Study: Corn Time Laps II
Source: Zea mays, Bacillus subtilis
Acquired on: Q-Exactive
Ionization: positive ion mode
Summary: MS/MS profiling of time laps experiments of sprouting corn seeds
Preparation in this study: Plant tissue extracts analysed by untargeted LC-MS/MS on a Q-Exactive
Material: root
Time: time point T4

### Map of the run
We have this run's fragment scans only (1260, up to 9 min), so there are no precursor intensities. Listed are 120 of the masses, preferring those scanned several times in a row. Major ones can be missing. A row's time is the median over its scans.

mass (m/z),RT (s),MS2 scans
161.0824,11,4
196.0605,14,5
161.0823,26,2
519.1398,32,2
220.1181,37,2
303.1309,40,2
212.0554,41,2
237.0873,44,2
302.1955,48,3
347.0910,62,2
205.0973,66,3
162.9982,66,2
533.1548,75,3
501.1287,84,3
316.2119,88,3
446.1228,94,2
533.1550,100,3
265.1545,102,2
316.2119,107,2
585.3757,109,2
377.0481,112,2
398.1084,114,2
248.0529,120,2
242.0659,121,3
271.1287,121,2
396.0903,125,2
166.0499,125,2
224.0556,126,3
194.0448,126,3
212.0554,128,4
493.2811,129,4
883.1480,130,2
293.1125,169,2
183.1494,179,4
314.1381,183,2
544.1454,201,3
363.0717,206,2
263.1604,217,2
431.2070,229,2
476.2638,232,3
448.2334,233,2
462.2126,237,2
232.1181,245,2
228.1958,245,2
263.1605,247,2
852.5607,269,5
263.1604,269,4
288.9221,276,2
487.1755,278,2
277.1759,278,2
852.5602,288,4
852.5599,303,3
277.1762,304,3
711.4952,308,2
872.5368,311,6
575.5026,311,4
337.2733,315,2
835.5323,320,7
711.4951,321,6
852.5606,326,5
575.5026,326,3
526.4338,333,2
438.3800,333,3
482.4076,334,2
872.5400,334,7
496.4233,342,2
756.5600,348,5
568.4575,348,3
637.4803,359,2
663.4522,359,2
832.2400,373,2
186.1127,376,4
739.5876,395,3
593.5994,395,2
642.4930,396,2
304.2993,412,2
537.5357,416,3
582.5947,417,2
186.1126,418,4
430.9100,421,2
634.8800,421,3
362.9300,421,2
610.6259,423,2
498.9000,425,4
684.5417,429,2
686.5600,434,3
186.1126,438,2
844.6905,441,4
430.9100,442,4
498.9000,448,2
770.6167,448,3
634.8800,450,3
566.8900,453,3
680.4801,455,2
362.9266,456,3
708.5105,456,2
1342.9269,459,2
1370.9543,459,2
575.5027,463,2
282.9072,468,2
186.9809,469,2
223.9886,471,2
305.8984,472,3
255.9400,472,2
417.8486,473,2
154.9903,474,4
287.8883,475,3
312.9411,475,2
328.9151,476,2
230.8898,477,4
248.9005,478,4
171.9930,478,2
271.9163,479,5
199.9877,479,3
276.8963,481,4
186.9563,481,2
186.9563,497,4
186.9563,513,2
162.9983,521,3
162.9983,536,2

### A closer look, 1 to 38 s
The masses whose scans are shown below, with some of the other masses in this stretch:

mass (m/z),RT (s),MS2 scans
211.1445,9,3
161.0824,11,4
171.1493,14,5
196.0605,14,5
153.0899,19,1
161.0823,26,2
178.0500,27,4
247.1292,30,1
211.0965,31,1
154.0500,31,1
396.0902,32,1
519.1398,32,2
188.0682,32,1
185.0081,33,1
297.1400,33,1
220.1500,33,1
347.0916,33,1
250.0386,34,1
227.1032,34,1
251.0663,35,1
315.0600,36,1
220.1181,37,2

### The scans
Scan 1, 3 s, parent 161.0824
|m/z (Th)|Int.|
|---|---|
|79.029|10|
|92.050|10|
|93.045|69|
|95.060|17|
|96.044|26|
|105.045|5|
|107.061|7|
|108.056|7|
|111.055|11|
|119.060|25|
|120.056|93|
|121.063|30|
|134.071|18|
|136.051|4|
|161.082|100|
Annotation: The ion is C8H9N4+.

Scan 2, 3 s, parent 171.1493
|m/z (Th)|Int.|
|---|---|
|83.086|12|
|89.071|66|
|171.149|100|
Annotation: Ion C9H19N2O+, likely [M+H]+ of C9H18N2O; structure open.

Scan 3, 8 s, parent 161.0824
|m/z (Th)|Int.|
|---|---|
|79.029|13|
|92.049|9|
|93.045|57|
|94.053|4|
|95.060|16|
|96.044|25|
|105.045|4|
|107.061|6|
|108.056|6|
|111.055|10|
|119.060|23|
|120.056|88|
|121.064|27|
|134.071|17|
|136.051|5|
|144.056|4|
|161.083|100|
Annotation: Assigned product ions: 120.056 C6H6N3+, 93.045 C5H5N2+. The ion is C8H9N4+.

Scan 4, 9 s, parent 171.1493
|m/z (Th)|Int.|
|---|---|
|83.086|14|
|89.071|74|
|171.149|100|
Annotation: Ion C9H19N2O+, likely [M+H]+ of C9H18N2O; structure open.
Chance of each structure for C9H18N2O [M+H]+: 1-Cyclohexyl-3-ethylurea, CCNC(=O)NC1CCCCC1 (30%); 3-Cyclohexyl-1,1-dimethylurea, CN(C)C(=O)NC1CCCCC1 (5%); not listed (65%)

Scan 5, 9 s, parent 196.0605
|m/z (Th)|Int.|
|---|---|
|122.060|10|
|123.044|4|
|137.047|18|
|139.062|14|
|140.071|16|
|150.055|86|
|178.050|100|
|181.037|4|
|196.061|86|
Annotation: Peaks explained: 178.050 C9H8NO3+, 150.055 C8H8NO2+, 140.071 C7H10NO2+, 122.060 C7H8NO+. Ion C9H10NO4+, likely [M+H]+ of C9H9NO4; structure open.
Chance of each structure for C9H9NO4 [M+H]+: 2-Hydroxy-7-methoxy-2H-1,4-benzoxazin-3(4H)-one, COc1ccc2c(c1)OC(O)C(=O)N2 (55%); not listed (45%)

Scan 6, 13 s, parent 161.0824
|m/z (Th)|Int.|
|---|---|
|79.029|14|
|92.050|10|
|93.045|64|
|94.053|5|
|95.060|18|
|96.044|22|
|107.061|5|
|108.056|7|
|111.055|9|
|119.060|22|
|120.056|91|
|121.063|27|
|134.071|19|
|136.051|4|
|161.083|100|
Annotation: The ion is C8H9N4+.

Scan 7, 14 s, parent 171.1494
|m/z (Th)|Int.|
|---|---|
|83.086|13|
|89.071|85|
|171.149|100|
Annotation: Ion C9H19N2O+, likely [M+H]+ of C9H18N2O; structure open.

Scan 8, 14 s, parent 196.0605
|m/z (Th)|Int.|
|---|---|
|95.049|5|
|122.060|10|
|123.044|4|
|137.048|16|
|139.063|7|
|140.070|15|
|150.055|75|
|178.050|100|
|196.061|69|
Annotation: Fragment formulas: 178.050 C9H8NO3+, 150.055 C8H8NO2+. Ion C9H10NO4+, likely [M+H]+ of C9H9NO4; structure open.
Chance of each structure for C9H9NO4 [M+H]+: 2-Hydroxy-7-methoxy-2H-1,4-benzoxazin-3(4H)-one, COc1ccc2c(c1)OC(O)C(=O)N2 (55%); not listed (45%)

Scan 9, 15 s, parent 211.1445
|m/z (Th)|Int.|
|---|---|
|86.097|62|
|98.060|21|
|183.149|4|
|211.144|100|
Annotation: Ion C11H19N2O2+, likely [M+H]+ of C11H18N2O2; structure open. Class: Carboxylic acids and derivatives.
Chance of each structure for C11H18N2O2 [M+H]+: Cyclo(proline-leucine), CC(C)CC1NC(=O)C2CCCN2C1=O (36%); not listed (64%)

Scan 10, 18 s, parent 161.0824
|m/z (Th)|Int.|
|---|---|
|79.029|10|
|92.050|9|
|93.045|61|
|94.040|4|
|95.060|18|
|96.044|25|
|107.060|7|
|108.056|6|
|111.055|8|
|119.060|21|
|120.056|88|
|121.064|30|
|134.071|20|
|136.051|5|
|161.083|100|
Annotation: Assigned ions: 120.056 C6H6N3+, 119.060 C7H7N2+, 93.045 C5H5N2+. The ion is C8H9N4+.

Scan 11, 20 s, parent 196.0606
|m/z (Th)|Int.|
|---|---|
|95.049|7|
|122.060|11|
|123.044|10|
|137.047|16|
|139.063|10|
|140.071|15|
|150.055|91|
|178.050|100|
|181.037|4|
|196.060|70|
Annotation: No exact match. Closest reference: DIBOA, O=C1C(O)Oc2ccccc2N1O ([M+H]+ 182.0448), shifted by +14.0157 (+CH2). 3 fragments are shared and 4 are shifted. That gives C9H9NO4 ([M+H]+). Probably one more CH2 (methylated form or homolog); the site is not known. The link is tentative.

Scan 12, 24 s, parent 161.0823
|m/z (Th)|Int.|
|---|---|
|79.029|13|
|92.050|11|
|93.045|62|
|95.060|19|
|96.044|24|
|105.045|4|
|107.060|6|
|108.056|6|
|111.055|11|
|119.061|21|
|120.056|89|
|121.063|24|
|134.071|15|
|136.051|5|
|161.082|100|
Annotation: The ion is C8H9N4+.

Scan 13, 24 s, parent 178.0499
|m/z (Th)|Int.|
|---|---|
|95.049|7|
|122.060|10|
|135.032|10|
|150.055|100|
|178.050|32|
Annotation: The ion is C9H8NO3+.

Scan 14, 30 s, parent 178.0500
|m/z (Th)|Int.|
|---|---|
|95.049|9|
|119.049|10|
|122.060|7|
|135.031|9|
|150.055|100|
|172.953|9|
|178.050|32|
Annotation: The ion is C9H8NO3+.

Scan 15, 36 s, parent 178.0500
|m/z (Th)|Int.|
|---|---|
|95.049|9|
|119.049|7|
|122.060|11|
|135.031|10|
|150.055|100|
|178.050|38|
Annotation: The ion is C9H8NO3+.

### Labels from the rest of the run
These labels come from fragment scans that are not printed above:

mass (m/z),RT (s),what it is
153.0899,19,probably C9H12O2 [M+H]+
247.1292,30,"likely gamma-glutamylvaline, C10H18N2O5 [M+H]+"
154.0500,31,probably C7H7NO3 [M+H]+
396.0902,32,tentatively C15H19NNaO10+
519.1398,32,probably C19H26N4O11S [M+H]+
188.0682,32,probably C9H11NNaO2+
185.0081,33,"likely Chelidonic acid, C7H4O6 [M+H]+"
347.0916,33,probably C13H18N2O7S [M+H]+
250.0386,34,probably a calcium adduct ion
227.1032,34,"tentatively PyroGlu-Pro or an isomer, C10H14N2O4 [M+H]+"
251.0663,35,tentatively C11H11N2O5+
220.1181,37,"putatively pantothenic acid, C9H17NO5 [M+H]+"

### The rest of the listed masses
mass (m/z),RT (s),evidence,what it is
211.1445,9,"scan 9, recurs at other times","probably C11H18N2O2 [M+H]+ (perhaps background, or a peak's tail)"
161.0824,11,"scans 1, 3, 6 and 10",C8H9N4+
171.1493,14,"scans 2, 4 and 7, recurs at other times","probably C9H18N2O [M+H]+ (perhaps background, or a peak's tail)"
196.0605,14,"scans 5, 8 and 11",probably C9H9NO4 [M+H]+
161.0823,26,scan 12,C8H9N4+
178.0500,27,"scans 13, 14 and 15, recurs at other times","C9H8NO3+ (perhaps background, or a peak's tail)"
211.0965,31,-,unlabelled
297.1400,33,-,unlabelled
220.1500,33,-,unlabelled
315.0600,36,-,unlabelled